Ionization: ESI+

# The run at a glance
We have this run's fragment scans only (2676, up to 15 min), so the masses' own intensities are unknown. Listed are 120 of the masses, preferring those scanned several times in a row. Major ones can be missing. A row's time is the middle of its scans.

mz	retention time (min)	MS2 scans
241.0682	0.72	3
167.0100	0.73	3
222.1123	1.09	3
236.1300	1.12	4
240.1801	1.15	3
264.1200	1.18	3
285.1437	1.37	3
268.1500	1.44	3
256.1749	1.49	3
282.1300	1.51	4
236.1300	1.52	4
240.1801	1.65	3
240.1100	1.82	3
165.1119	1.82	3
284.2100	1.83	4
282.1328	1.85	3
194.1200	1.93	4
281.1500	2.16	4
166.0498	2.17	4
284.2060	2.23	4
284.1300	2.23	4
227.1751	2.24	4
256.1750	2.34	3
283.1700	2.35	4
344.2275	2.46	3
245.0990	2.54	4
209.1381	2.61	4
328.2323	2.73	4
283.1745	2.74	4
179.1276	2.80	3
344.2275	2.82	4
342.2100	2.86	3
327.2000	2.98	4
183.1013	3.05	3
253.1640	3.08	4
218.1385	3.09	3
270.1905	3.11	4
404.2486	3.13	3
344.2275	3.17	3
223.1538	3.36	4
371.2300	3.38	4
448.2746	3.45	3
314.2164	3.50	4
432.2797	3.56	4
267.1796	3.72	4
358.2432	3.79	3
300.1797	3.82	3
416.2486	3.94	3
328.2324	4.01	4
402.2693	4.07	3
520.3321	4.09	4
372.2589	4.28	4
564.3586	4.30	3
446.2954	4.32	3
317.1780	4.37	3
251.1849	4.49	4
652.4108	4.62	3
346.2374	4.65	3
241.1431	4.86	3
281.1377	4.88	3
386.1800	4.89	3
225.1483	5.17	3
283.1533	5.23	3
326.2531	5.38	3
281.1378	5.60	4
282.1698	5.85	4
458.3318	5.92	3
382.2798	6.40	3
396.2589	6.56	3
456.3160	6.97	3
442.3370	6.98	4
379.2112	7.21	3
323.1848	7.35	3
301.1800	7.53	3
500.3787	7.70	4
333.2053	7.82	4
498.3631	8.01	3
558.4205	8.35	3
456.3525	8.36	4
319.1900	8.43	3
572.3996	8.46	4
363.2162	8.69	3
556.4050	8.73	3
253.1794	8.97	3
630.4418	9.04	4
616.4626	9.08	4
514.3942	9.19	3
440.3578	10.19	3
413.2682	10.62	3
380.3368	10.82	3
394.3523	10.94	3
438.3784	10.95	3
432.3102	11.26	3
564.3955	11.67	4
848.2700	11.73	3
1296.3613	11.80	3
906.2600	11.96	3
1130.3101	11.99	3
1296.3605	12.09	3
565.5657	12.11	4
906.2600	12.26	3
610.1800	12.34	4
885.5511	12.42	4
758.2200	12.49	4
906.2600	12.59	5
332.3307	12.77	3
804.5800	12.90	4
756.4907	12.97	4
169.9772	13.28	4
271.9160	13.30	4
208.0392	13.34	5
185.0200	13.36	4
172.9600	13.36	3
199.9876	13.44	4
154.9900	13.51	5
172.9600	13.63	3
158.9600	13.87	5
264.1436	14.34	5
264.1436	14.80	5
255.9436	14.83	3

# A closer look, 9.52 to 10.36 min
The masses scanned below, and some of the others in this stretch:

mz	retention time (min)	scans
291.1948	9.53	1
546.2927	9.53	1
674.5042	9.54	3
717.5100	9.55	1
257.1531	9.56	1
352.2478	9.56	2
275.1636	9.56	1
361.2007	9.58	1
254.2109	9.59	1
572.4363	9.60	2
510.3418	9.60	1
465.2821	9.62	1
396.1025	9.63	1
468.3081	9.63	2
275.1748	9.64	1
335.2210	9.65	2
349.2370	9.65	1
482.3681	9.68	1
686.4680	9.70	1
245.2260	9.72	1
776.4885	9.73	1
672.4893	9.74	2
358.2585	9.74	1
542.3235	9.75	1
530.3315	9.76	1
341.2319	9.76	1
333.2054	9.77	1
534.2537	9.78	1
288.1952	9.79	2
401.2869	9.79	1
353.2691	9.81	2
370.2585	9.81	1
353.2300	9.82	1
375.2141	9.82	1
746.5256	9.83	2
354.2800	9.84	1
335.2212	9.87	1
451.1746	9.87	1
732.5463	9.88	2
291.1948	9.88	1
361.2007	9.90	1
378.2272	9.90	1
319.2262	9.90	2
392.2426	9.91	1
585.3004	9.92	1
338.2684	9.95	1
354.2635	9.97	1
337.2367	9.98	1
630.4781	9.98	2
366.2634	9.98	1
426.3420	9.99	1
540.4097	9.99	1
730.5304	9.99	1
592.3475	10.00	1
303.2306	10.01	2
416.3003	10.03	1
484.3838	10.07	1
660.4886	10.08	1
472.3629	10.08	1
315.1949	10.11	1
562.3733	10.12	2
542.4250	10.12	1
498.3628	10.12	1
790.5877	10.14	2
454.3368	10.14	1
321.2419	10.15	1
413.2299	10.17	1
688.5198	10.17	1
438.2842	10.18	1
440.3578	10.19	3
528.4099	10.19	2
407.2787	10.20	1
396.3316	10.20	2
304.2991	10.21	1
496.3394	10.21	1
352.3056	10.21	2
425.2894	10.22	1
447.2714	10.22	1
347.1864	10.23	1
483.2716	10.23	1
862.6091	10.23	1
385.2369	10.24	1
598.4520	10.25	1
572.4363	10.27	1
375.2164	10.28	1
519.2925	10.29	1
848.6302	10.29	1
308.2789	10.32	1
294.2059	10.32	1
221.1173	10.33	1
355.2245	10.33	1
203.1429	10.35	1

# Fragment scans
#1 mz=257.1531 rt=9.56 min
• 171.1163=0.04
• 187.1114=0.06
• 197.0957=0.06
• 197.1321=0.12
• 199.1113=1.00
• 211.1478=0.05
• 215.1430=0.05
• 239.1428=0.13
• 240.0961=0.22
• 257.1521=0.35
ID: The ion is C17H21O2+. Estimated probability 0.99.
Annotated peaks:
  257.1521 C17H21O2+ (precursor)
  239.1428 C17H19O+ (loss of H2O)
  215.1430 C15H19O+ (loss of C2H2O)
  211.1478 C16H19+ (loss of CH2O2)
  199.1113 C14H15O+ (loss of C3H6O)
  197.1321 C15H17+ (loss of C2H4O2)
  197.0957 C14H13O+ (loss of C3H8O)
  187.1114 C13H15O+ (loss of C4H6O)
  171.1163 C13H15+ (loss of C4H6O2)

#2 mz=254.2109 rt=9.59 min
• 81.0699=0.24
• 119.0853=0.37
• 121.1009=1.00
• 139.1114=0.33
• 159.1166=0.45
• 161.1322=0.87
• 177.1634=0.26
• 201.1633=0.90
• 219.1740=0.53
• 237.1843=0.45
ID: The ion is C15H28NO2+. Estimated probability 1.00.
Annotated peaks:
  237.1843 C15H25O2+ (loss of NH3)
  219.1740 C15H23O+ (loss of H2O + NH3)
  201.1633 C15H21+ (loss of 2 H2O + NH3)
  177.1634 C13H21+ (loss of C2H7NO2)
  161.1322 C12H17+
  139.1114 C9H15O+
  119.0853 C9H11+
  81.0699 C6H9+

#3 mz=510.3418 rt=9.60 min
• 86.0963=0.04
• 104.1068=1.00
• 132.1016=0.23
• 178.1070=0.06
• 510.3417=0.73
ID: The ion is C28H48NO7+. Estimated probability 0.91. Likely class: Fatty Acyls.
Annotated peaks:
  510.3417 C28H48NO7+ (precursor)
  178.1070 C7H16NO4+
  132.1016 C6H14NO2+
  104.1068 C5H14NO+
  86.0963 C5H12N+

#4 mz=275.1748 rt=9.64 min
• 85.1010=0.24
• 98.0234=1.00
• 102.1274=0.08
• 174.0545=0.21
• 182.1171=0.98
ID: Ion C16H23N2O2+, likely [M+H]+ of C16H22N2O2; structure open. Estimated probability 0.97. Likely class: Benzene and substituted derivatives.
Annotated peaks:
  182.1171 C10H16NO2+ (loss of C6H7N)
  174.0545 C10H8NO2+
  102.1274 C6H16N+
  98.0234 C4H4NO2+
  85.1010 C6H13+

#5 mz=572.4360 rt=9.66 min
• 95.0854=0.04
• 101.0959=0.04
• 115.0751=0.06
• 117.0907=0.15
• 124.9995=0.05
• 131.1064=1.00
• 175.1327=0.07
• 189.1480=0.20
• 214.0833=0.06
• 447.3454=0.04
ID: Ion C28H62NO10+, likely [M+NH4]+ of C28H58O10; structure open. Estimated probability 0.93.
Annotated peaks:
  189.1480 C10H21O3+
  175.1327 C9H19O3+
  131.1064 C7H15O2+
  117.0907 C6H13O2+
  115.0751 C6H11O2+
Structure candidates for C28H58O10 [M+NH4]+, most likely first:
  24% COCC(C)OCC(C)OCC(C)OCC(C)OCC(C)OCC(C)OCC(C)OCC(C)OCC(C)O
  9% COC(C)COC(C)COC(C)COC(C)COC(C)COC(C)COC(C)COC(C)COC(C)CO
  67% other

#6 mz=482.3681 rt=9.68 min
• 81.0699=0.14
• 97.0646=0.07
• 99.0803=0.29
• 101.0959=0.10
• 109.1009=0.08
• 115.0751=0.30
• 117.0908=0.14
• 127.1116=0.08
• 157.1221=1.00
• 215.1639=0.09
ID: Ion C24H52NO8+, likely [M+NH4]+ of C24H48O8; structure open. Estimated probability 0.92.
Annotated peaks:
  215.1639 C12H23O3+
  157.1221 C9H17O2+
  127.1116 C8H15O+
  117.0908 C6H13O2+
  115.0751 C6H11O2+
  109.1009 C8H13+
  101.0959 C6H13O+
  99.0803 C6H11O+
  97.0646 C6H9O+
  81.0699 C6H9+

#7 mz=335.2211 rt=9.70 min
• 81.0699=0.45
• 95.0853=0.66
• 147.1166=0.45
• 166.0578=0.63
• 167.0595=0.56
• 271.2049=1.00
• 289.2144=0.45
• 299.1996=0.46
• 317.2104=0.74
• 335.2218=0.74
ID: Ion C20H31O4+, likely [M+H]+ of C20H30O4; structure open. Estimated probability 0.83.
Annotated peaks:
  335.2218 C20H31O4+ (precursor)
  317.2104 C20H29O3+ (loss of H2O)
  299.1996 C20H27O2+ (loss of 2 H2O)
  271.2049 C19H27O+ (loss of CH2O2 + H2O)
  147.1166 C11H15+
  95.0853 C7H11+
  81.0699 C6H9+

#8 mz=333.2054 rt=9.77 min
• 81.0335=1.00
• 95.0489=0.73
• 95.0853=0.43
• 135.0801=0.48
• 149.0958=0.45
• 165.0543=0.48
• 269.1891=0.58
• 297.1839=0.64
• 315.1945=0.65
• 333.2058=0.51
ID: The ion is C20H29O4+. Estimated probability 1.00.
Annotated peaks:
  333.2058 C20H29O4+ (precursor)
  315.1945 C20H27O3+ (loss of H2O)
  297.1839 C20H25O2+ (loss of 2 H2O)
  269.1891 C19H25O+ (loss of CH2O2 + H2O)
  165.0543 C9H9O3+
  149.0958 C10H13O+
  135.0801 C9H11O+
  95.0853 C7H11+
  95.0489 C6H7O+
  81.0335 C5H5O+

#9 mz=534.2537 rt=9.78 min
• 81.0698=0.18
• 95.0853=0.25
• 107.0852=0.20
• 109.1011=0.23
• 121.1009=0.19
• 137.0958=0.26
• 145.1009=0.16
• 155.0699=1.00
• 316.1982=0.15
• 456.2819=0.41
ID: Ion C24H40NO12+, likely [M+NH4]+ of C24H36O12; structure open. Estimated probability 0.93.
Annotated peaks:
  155.0699 C8H11O3+
  137.0958 C9H13O+
  109.1011 C8H13+
  107.0852 C8H11+
  95.0853 C7H11+
  81.0698 C6H9+
Structure candidates for C24H36O12 [M+NH4]+, most likely first:
  37% CC1CC(=O)OC(C)CC(=O)OC(C)CC(=O)OC(C)CC(=O)OC(C)CC(=O)OC(C)CC(=O)O1
  63% other

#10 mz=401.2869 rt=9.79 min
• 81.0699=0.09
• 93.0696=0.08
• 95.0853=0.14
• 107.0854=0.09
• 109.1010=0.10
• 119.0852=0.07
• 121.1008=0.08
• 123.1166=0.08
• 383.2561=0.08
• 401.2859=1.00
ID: Fragments with one fitting formula: 123.1166 C9H15+, 119.0852 C9H11+, 109.1010 C8H13+, 107.0854 C8H11+, 95.0853 C7H11+, 93.0696 C7H9+, 81.0699 C6H9+.

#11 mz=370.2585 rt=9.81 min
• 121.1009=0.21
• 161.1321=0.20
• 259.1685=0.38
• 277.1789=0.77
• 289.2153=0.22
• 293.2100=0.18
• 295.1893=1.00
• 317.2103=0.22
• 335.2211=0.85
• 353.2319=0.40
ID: Ion C20H36NO5+, likely [M+NH4]+ of C20H32O5; structure open. Estimated probability 0.99.
Annotated peaks:
  353.2319 C20H33O5+ (loss of NH3)
  335.2211 C20H31O4+ (loss of H2O + NH3)
  317.2103 C20H29O3+ (loss of 2 H2O + NH3)
  295.1893 C17H27O4+ (loss of C3H9NO)
  293.2100 C18H29O3+ (loss of C2H7NO2)
  289.2153 C19H29O2+
  277.1789 C17H25O3+
  259.1685 C17H23O2+
  161.1321 C12H17+

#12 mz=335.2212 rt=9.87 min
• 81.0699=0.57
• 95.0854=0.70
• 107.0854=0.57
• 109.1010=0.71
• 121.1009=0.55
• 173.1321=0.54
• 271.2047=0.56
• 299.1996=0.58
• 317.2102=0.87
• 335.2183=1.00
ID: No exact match. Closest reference: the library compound, CC1CCC2(CO)C(C(=O)O)=CCCC2C1(C)CCC(CO)CCO ([M+H-2H2O]+ 319.2268), shifted by +15.9949 (+O). That gives C20H31O4+. The scaffold is a hypothesis.
Annotated peaks:
  335.2183 C20H31O4+ (precursor)
  317.2102 C20H29O3+ (loss of H2O)
  299.1996 C20H27O2+ (loss of 2 H2O)
  271.2047 C19H27O+ (loss of CH2O2 + H2O)
  173.1321 C13H17+
  109.1010 C8H13+
  107.0854 C8H11+
  95.0854 C7H11+
  81.0699 C6H9+

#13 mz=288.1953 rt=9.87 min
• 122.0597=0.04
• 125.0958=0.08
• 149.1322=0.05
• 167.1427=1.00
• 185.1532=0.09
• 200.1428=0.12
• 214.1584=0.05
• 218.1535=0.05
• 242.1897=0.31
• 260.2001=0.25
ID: The ion is C18H26NO2+. Estimated probability 0.99.
Annotated peaks:
  260.2001 C17H26NO+ (loss of CO)
  242.1897 C17H24N+ (loss of CH2O2)
  218.1535 C14H20NO+ (loss of C4H6O)
  214.1584 C15H20N+ (loss of C3H6O2)
  200.1428 C14H18N+ (loss of C4H8O2)
  185.1532 C11H21O2+
  167.1427 C11H19O+
  149.1322 C11H17+
  125.0958 C8H13O+
  122.0597 C7H8NO+

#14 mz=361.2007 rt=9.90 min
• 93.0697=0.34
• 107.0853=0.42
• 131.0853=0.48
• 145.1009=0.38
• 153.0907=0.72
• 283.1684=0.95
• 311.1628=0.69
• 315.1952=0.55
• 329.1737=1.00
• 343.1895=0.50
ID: The ion is C21H29O5+. Estimated probability 1.00.
Annotated peaks:
  343.1895 C21H27O4+ (loss of H2O)
  329.1737 C20H25O4+ (loss of CH4O)
  315.1952 C20H27O3+ (loss of CH2O2)
  311.1628 C20H23O3+
  283.1684 C19H23O2+ (loss of C2H6O3)
  153.0907 C9H13O2+
  131.0853 C10H11+
  107.0853 C8H11+
  93.0697 C7H9+

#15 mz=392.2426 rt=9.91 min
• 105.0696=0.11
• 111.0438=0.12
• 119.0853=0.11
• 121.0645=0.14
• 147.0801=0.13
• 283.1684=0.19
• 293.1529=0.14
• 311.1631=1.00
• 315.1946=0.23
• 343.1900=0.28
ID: The ion is C22H34NO5+. Estimated probability 1.00.
Annotated peaks:
  343.1900 C21H27O4+
  315.1946 C20H27O3+ (loss of C2H7NO2)
  311.1631 C20H23O3+
  293.1529 C20H21O2+
  283.1684 C19H23O2+
  147.0801 C10H11O+
  121.0645 C8H9O+
  119.0853 C9H11+
  111.0438 C6H7O2+
  105.0696 C8H9+

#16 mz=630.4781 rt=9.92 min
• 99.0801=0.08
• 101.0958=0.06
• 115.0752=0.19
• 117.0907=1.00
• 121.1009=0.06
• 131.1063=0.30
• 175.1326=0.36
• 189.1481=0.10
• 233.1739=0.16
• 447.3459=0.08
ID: Ion C31H68NO11+, likely [M+NH4]+ of C31H64O11; structure open. Estimated probability 0.92. Likely class: Organooxygen compounds.
Annotated peaks:
  233.1739 C12H25O4+
  189.1481 C10H21O3+
  175.1326 C9H19O3+
  131.1063 C7H15O2+
  117.0907 C6H13O2+
  115.0752 C6H11O2+
  101.0958 C6H13O+
  99.0801 C6H11O+
Structure candidates for C31H64O11 [M+NH4]+, most likely first:
  34% COC(C)COC(C)COC(C)COC(C)COC(C)COC(C)COC(C)COC(C)COC(C)COC(C)CO
  7% COCC(C)OCC(C)OCC(C)OCC(C)OCC(C)OCC(C)OCC(C)OCC(C)OCC(C)OCC(C)O (in silico)
  59% other

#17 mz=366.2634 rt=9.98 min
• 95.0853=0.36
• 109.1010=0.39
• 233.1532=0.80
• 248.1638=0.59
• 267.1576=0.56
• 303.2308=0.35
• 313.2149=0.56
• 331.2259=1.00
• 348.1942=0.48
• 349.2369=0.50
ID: The ion is C21H36NO4+. Estimated probability 1.00.
Annotated peaks:
  349.2369 C21H33O4+ (loss of NH3)
  331.2259 C21H31O3+ (loss of H2O + NH3)
  313.2149 C21H29O2+ (loss of 2 H2O + NH3)
  303.2308 C20H31O2+ (loss of CH5NO2)
  267.1576 C15H23O4+ (loss of C6H13N)
  248.1638 C15H22NO2+
  233.1532 C15H21O2+
  109.1010 C8H13+
  95.0853 C7H11+

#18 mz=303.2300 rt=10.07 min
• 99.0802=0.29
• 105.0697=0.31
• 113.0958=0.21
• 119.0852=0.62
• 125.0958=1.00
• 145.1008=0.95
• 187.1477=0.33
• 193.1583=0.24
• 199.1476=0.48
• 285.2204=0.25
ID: The ion is C20H31O2+. Estimated probability 1.00.
Annotated peaks:
  285.2204 C20H29O+ (loss of H2O)
  199.1476 C15H19+
  193.1583 C13H21O+
  187.1477 C14H19+
  125.0958 C8H13O+
  119.0852 C9H11+
  113.0958 C7H13O+
  105.0697 C8H9+
  99.0802 C6H11O+

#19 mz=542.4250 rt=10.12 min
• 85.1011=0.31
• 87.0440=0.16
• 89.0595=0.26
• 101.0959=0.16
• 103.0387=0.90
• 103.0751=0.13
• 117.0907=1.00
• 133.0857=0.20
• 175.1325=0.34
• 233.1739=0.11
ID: Ion C27H60NO9+, likely [M+NH4]+ of C27H56O9; structure open. Estimated probability 0.82.
Annotated peaks:
  233.1739 C12H25O4+
  175.1325 C9H19O3+
  117.0907 C6H13O2+
  103.0751 C5H11O2+
  103.0387 C4H7O3+
  101.0959 C6H13O+
  89.0595 C4H9O2+
  87.0440 C4H7O2+
  85.1011 C6H13+

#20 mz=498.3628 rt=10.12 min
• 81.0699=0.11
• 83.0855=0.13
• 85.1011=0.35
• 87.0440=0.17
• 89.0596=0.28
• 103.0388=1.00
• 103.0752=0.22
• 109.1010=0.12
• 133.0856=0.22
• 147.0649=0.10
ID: Tentatively CCCCCCCCCCOCCOCCOCCOCCOCCOCCOCC(=O)O or a related isomer (C24H48O9, [M+NH4]+). Estimated probability 0.60.
Annotated peaks:
  147.0649 C6H11O4+
  109.1010 C8H13+
  103.0752 C5H11O2+
  103.0388 C4H7O3+
  89.0596 C4H9O2+
  87.0440 C4H7O2+
  85.1011 C6H13+
  83.0855 C6H11+
  81.0699 C6H9+

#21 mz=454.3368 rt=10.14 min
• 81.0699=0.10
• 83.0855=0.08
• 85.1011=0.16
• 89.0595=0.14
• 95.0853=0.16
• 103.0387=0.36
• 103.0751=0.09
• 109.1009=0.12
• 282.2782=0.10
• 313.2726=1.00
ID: Tentatively CCCCCCCCCCOCCOCCOCCOCCOCCOCC(=O)O or a related isomer (C22H44O8, [M+NH4]+). A better scan would help confirm this. Estimated probability 0.51.
Annotated peaks:
  313.2726 C19H37O3+
  109.1009 C8H13+
  103.0751 C5H11O2+
  103.0387 C4H7O3+
  95.0853 C7H11+
  89.0595 C4H9O2+
  85.1011 C6H13+
  83.0855 C6H11+
  81.0699 C6H9+

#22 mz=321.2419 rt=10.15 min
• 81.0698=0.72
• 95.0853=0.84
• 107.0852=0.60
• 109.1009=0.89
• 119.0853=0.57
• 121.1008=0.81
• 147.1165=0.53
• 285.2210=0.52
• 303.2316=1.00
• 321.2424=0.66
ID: The ion is C20H33O3+. Estimated probability 1.00.
Annotated peaks:
  321.2424 C20H33O3+ (precursor)
  303.2316 C20H31O2+ (loss of H2O)
  285.2210 C20H29O+ (loss of 2 H2O)
  147.1165 C11H15+
  119.0853 C9H11+
  109.1009 C8H13+
  107.0852 C8H11+
  95.0853 C7H11+
  81.0698 C6H9+

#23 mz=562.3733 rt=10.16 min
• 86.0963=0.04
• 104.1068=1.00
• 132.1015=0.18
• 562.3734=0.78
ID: Best ion formula, uncertain: C32H52NO7+. Estimated probability 0.85. Likely class: Glycerolipids.
Annotated peaks:
  562.3734 C32H52NO7+ (precursor)
  132.1015 C6H14NO2+
  104.1068 C5H14NO+

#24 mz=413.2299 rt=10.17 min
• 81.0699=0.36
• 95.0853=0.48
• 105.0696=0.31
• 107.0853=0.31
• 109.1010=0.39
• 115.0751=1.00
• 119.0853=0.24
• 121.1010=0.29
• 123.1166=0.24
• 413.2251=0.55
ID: Fragments with one fitting formula: 123.1166 C9H15+, 119.0853 C9H11+, 115.0751 C6H11O2+, 109.1010 C8H13+, 107.0853 C8H11+, 105.0696 C8H9+, 95.0853 C7H11+, 81.0699 C6H9+.

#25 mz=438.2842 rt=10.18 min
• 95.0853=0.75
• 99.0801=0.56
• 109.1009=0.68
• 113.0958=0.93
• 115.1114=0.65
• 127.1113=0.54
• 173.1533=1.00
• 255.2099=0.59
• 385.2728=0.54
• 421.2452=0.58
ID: Ion C24H40NO6+, likely [M+NH4]+ of C24H36O6; structure open. Estimated probability 0.83. Likely class: Prenol lipids.
Annotated peaks:
  255.2099 C19H27+
  173.1533 C10H21O2+
  127.1113 C8H15O+
  115.1114 C7H15O+
  113.0958 C7H13O+
  109.1009 C8H13+
  99.0801 C6H11O+
  95.0853 C7H11+

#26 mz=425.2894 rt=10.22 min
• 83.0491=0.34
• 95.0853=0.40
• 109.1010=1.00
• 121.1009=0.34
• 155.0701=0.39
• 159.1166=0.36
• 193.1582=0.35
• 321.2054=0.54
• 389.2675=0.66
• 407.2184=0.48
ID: Ion C24H41O6+, likely [M+H]+ of C24H40O6; structure open. Estimated probability 0.71.
Annotated peaks:
  389.2675 C24H37O4+ (loss of 2 H2O)
  321.2054 C19H29O4+
  193.1582 C13H21O+
  155.0701 C8H11O3+
  109.1010 C8H13+
  95.0853 C7H11+
  83.0491 C5H7O+

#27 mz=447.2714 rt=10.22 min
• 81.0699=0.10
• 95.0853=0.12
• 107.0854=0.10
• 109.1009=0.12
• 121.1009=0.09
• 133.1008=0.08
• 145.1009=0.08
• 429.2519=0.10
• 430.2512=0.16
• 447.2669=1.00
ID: Comes out with scan 26, and the two masses fit one molecule, C24H40O6, as [M+H]+ there and [M+Na]+ here. Without that clue: Fragments with one fitting formula: 109.1009 C8H13+, 107.0854 C8H11+, 95.0853 C7H11+, 81.0699 C6H9+.

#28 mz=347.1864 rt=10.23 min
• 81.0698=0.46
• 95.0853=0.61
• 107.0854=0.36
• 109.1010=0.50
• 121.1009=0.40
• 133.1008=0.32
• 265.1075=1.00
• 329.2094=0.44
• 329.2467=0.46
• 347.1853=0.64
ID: Fragments with one fitting formula: 109.1010 C8H13+, 107.0854 C8H11+, 95.0853 C7H11+, 81.0698 C6H9+. Formula candidates: C21H23N4O+ 0.37.

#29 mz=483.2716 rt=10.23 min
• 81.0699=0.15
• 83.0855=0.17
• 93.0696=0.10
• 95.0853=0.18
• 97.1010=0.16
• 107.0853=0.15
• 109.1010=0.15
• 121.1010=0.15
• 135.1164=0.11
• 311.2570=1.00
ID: Ion C22H44O9P+, likely [M+H]+ of C22H43O9P; structure open. Estimated probability 0.94. Likely class: Glycerophospholipids.
Annotated peaks:
  311.2570 C19H35O3+
  135.1164 C10H15+
  109.1010 C8H13+
  107.0853 C8H11+
  97.1010 C7H13+
  95.0853 C7H11+
  93.0696 C7H9+
  83.0855 C6H11+
  81.0699 C6H9+

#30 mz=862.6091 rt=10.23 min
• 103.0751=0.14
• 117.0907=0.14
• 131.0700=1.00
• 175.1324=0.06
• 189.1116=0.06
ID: Best ion formula, uncertain: C42H88NO16+. Estimated probability 0.57.
Annotated peaks:
  189.1116 C9H17O4+
  175.1324 C9H19O3+
  131.0700 C6H11O3+
  117.0907 C6H13O2+
  103.0751 C5H11O2+
Structure candidates for C42H84O16 [M+NH4]+, most likely first:
  8% CC(O)COC(C)COC(C)COC(C)COC(C)COC(C)COC(C)COC(C)COC(C)COC(C)COC(C)COC(C)COC(C)COC(C)C(=O)O (in silico)
  5% CC(O)COC(C)COC(C)COC(C)COC(C)COC(C)COC(C)COC(C)COC(C)COC(C)COC(C)COC(C)COC(C)COCCC(=O)O
  87% other

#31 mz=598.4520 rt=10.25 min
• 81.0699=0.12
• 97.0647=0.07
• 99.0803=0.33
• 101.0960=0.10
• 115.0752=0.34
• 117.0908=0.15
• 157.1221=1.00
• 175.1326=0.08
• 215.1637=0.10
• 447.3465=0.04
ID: Ion C30H64NO10+, likely [M+NH4]+ of C30H60O10; structure open. Estimated probability 0.89.
Annotated peaks:
  215.1637 C12H23O3+
  175.1326 C9H19O3+
  157.1221 C9H17O2+
  117.0908 C6H13O2+
  115.0752 C6H11O2+
  101.0960 C6H13O+
  99.0803 C6H11O+
  97.0647 C6H9O+
  81.0699 C6H9+
Structure candidates for C30H60O10 [M+NH4]+, most likely first:
  16% C=CCOCC(C)OCC(C)OCC(C)OCC(C)OCC(C)OCC(C)OCC(C)OCC(C)OCC(C)O (in silico)
  4% C=CCOC(C)COC(C)COC(C)COC(C)COC(C)COC(C)COC(C)COC(C)COC(C)CO (in silico)
  3% 1,5,9,13,17,21,25,29,33,37-decaoxacyclotetracontane, C1COCCCOCCCOCCCOCCCOCCCOCCCOCCCOCCCOCCCOC1
  77% other

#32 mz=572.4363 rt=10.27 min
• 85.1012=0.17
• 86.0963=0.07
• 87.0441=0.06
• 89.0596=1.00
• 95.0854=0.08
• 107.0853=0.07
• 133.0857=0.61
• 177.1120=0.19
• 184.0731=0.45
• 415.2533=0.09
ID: Fragments with one fitting formula: 107.0853 C8H11+, 95.0854 C7H11+, 89.0596 C4H9O2+, 87.0441 C4H7O2+, 86.0963 C5H12N+, 85.1012 C6H13+.

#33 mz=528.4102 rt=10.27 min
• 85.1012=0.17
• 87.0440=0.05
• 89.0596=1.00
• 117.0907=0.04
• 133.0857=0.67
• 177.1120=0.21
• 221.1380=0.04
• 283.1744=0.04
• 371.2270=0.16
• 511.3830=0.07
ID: Ion C26H58NO9+, likely [M+NH4]+ of C26H54O9; structure open. Estimated probability 0.99.
Annotated peaks:
  511.3830 C26H55O9+ (loss of NH3)
  371.2270 C16H35O9+
  283.1744 C12H27O7+
  221.1380 C10H21O5+
  177.1120 C8H17O4+
  89.0596 C4H9O2+
  87.0440 C4H7O2+
  85.1012 C6H13+
Structure candidates for C26H54O9 [M+NH4]+, most likely first:
  46% CCCCCCCCCCOCCOCCOCCOCCOCCOCCOCCOCCO
  5% CC(C)CCCCCCCOCCOCCOCCOCCOCCOCCOCCOCCO
  49% other

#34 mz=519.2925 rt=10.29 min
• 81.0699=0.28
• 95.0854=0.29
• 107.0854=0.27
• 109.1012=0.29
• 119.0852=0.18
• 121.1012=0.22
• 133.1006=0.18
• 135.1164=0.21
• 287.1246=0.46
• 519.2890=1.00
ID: Ion C27H44NaO8+, likely [M+Na]+ of C27H44O8; structure open. A better scan would help confirm this. Estimated probability 0.78.
Annotated peaks:
  519.2890 C27H44NaO8+ (precursor)
  287.1246 C15H20NaO4+
  135.1164 C10H15+
  119.0852 C9H11+
  109.1012 C8H13+
  107.0854 C8H11+
  95.0854 C7H11+
  81.0699 C6H9+

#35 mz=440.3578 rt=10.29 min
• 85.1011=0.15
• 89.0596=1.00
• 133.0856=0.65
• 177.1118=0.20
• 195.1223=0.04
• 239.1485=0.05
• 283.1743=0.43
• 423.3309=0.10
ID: Ion C22H50NO7+, likely [M+NH4]+ of C22H46O7; structure open. Estimated probability 0.98. Likely class: Organooxygen compounds.
Annotated peaks:
  423.3309 C22H47O7+ (loss of NH3)
  283.1743 C12H27O7+
  239.1485 C10H23O6+
  195.1223 C8H19O5+
  177.1118 C8H17O4+
  89.0596 C4H9O2+
  85.1011 C6H13+
Structure candidates for C22H46O7 [M+NH4]+, most likely first:
  45% CCCCCCCCCCOCCOCCOCCOCCOCCOCCO
  6% CC(C)CCCCCCCOCCOCCOCCOCCOCCOCCO
  49% other

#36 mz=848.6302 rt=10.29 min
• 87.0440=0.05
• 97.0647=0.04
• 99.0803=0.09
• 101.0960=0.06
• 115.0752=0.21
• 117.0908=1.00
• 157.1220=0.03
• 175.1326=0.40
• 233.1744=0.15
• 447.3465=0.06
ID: Likely CC(O)COC(C)COC(C)COC(C)COC(C)COC(C)COC(C)COC(C)COC(C)COC(C)COC(C)COC(C)COC(C)COC(C)CO (C42H86O15, [M+NH4]+). Estimated probability 0.78. Likely class: Organooxygen compounds.
Annotated peaks:
  447.3465 C28H47O4+
  233.1744 C12H25O4+
  175.1326 C9H19O3+
  117.0908 C6H13O2+
  115.0752 C6H11O2+
  101.0960 C6H13O+
  99.0803 C6H11O+
  87.0440 C4H7O2+
Structure candidates for C42H86O15 [M+NH4]+, most likely first:
  78% CC(O)COC(C)COC(C)COC(C)COC(C)COC(C)COC(C)COC(C)COC(C)COC(C)COC(C)COC(C)COC(C)COC(C)CO
  22% other

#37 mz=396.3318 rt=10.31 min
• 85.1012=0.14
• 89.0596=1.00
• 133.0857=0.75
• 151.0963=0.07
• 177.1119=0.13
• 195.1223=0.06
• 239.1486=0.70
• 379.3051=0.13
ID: Ion C20H46NO6+, likely [M+NH4]+ of C20H42O6; structure open. Estimated probability 0.95. Likely class: Organooxygen compounds.
Annotated peaks:
  379.3051 C20H43O6+ (loss of NH3)
  239.1486 C10H23O6+
  195.1223 C8H19O5+
  177.1119 C8H17O4+
  151.0963 C6H15O4+
  89.0596 C4H9O2+
  85.1012 C6H13+
Structure candidates for C20H42O6 [M+NH4]+, most likely first:
  52% 2-[2-[2-[2-(2-decoxyethoxy)ethoxy]ethoxy]ethoxy]ethanol, CCCCCCCCCCOCCOCCOCCOCCOCCO
  6% CCCCC(C)CCCCOCCOCCOCCOCCOCCO
  5% CCCCCCC(C)CCOCCOCCOCCOCCOCCO
  4% CC(C)CCCCCCCOCCOCCOCCOCCOCCO
  4% CCCCCC(C)CCCOCCOCCOCCOCCOCCO
  29% other

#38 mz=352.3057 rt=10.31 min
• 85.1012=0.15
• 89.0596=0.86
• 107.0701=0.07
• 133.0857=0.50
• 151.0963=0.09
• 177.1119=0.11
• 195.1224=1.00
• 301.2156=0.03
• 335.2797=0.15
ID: Ion C18H42NO5+, likely [M+NH4]+ of C18H38O5; structure open. Estimated probability 0.97. Likely class: Organooxygen compounds.
Annotated peaks:
  195.1224 C8H19O5+
  151.0963 C6H15O4+
  107.0701 C4H11O3+
  85.1012 C6H13+
Structure candidates for C18H38O5 [M+NH4]+, most likely first:
  37% 2-[2-[2-(2-decoxyethoxy)ethoxy]ethoxy]ethanol, CCCCCCCCCCOCCOCCOCCOCCO
  5% 2-[2-[2-[2-(8-methylnonoxy)ethoxy]ethoxy]ethoxy]ethanol, CC(C)CCCCCCCOCCOCCOCCOCCO
  58% other

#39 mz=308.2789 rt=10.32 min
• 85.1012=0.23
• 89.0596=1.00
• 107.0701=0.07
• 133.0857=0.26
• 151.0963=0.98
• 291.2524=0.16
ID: Tentatively 2-[2-(2-decoxyethoxy)ethoxy]ethanol, CCCCCCCCCCOCCOCCOCCO or a related isomer (C16H34O4, [M+NH4]+). Estimated probability 0.56. Likely class: Organooxygen compounds.
Annotated peaks:
  291.2524 C16H35O4+ (loss of NH3)
  151.0963 C6H15O4+
  107.0701 C4H11O3+
  85.1012 C6H13+

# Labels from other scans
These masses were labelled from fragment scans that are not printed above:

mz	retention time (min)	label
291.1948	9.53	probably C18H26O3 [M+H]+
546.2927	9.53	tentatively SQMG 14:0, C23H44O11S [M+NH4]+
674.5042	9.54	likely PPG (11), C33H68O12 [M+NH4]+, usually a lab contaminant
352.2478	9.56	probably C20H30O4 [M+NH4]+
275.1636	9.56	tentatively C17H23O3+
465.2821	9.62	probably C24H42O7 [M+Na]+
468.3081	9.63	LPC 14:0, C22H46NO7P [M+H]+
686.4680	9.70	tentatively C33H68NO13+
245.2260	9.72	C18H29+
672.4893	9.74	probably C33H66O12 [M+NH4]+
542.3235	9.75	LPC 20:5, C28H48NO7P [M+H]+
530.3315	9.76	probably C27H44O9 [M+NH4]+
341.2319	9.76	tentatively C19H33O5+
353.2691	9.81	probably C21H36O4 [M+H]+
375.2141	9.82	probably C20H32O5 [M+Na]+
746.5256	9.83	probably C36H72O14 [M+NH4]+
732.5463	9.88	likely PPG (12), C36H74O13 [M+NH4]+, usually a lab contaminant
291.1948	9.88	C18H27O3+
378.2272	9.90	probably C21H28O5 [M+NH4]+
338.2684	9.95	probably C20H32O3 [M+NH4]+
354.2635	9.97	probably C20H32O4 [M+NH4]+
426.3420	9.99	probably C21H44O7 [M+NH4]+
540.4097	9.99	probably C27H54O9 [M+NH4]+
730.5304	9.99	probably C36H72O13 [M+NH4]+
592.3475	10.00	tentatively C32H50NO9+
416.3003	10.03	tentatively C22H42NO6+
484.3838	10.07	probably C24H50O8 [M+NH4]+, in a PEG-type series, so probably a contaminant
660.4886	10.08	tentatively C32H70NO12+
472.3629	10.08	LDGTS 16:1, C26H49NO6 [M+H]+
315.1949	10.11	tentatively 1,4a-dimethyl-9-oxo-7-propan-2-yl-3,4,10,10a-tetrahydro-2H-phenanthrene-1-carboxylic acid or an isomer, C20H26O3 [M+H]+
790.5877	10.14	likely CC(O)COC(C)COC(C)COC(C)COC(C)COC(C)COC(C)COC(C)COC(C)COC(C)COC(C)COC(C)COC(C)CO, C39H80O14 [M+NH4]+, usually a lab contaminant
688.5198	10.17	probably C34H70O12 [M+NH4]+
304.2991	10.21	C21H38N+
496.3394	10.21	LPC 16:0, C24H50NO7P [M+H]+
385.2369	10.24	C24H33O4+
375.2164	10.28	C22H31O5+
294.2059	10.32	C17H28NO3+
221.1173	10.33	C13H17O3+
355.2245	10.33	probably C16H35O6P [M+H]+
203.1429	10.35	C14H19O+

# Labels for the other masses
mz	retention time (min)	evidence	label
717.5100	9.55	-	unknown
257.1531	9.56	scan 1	C17H21O2+
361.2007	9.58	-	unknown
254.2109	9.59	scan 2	C15H28NO2+
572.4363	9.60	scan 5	probably C28H58O10 [M+NH4]+, in a PEG-type series, so probably a contaminant
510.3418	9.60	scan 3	C28H48NO7+
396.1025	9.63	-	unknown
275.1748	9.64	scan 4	probably C16H22N2O2 [M+H]+
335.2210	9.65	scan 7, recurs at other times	probably C20H30O4 [M+H]+ (perhaps background, or a peak's tail)
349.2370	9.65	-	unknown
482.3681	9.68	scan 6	probably C24H48O8 [M+NH4]+
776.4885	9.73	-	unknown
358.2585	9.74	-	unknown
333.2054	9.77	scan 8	C20H29O4+
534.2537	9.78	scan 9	probably C24H36O12 [M+NH4]+
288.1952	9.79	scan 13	C18H26NO2+
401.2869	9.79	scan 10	unknown
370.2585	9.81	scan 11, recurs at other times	probably C20H32O5 [M+NH4]+ (perhaps background, or a peak's tail)
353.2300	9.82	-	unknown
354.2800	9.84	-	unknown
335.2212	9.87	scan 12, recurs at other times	C20H31O4+ (perhaps background, or a peak's tail)
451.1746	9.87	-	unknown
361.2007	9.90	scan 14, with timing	probably [M+H]+ of the molecule that gives 378.2272 (C21H28O5)
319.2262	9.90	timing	probably [M+H-H2O]+ of the molecule that gives 354.2635 (C20H32O4)
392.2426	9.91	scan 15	C22H34NO5+
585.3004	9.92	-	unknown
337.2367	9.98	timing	probably [M+H]+ of the molecule that gives 354.2635 (C20H32O4)
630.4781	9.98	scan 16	probably C31H64O11 [M+NH4]+, in a PEG-type series, so probably a contaminant
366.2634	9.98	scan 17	C21H36NO4+
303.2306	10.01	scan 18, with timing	probably [M+H-H2O]+ of the molecule that gives 338.2684 (C20H32O3)
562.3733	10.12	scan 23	tentatively C32H52NO7+
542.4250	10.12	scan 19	probably C27H56O9 [M+NH4]+, in a PEG-type series, so probably a contaminant
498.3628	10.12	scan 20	tentatively CCCCCCCCCCOCCOCCOCCOCCOCCOCCOCC(=O)O or an isomer, C24H48O9 [M+NH4]+, usually a lab contaminant
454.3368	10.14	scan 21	tentatively CCCCCCCCCCOCCOCCOCCOCCOCCOCC(=O)O or an isomer, C22H44O8 [M+NH4]+, usually a lab contaminant
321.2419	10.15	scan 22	C20H33O3+
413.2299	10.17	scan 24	unknown
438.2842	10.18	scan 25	probably C24H36O6 [M+NH4]+
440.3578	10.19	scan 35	probably C22H46O7 [M+NH4]+, in a PEG-type series, so probably a contaminant
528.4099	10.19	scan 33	probably C26H54O9 [M+NH4]+, in a PEG-type series, so probably a contaminant
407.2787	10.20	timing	probably [M+H-H2O]+ of the molecule that gives 425.2894 (C24H40O6)
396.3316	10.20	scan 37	probably C20H42O6 [M+NH4]+, in a PEG-type series, so probably a contaminant
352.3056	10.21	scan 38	probably C18H38O5 [M+NH4]+, in a PEG-type series, so probably a contaminant
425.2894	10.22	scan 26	probably C24H40O6 [M+H]+
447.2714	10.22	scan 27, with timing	probably [M+Na]+ of the molecule that gives 425.2894 (C24H40O6)
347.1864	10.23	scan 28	unknown
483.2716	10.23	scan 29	probably C22H43O9P [M+H]+
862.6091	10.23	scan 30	tentatively C42H88NO16+
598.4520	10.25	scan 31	probably C30H60O10 [M+NH4]+
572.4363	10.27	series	probably an ethoxylated polymer, one of a series 44.026 Da apart in neutral mass
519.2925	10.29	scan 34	probably C27H44O8 [M+Na]+
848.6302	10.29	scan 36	likely CC(O)COC(C)COC(C)COC(C)COC(C)COC(C)COC(C)COC(C)COC(C)COC(C)COC(C)COC(C)COC(C)COC(C)CO, C42H86O15 [M+NH4]+, usually a lab contaminant
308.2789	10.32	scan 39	tentatively 2-[2-(2-decoxyethoxy)ethoxy]ethanol or an isomer, C16H34O4 [M+NH4]+, usually a lab contaminant

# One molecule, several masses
- At 9.90 min, 2 masses probably come from one molecule, C21H28O5: 378.2272 [M+NH4]+ and 361.2007 [M+H]+.
- At 9.95 min, 2 masses probably come from one molecule, C20H32O3: 338.2684 [M+NH4]+ and 303.2306 [M+H-H2O]+.
- At 9.97 min, 3 masses probably come from one molecule, C20H32O4: 354.2635 [M+NH4]+, 337.2367 [M+H]+ and 319.2262 [M+H-H2O]+.
- At 10.22 min, 3 masses probably come from one molecule, C24H40O6: 425.2894 [M+H]+, 447.2714 [M+Na]+ and 407.2787 [M+H-H2O]+.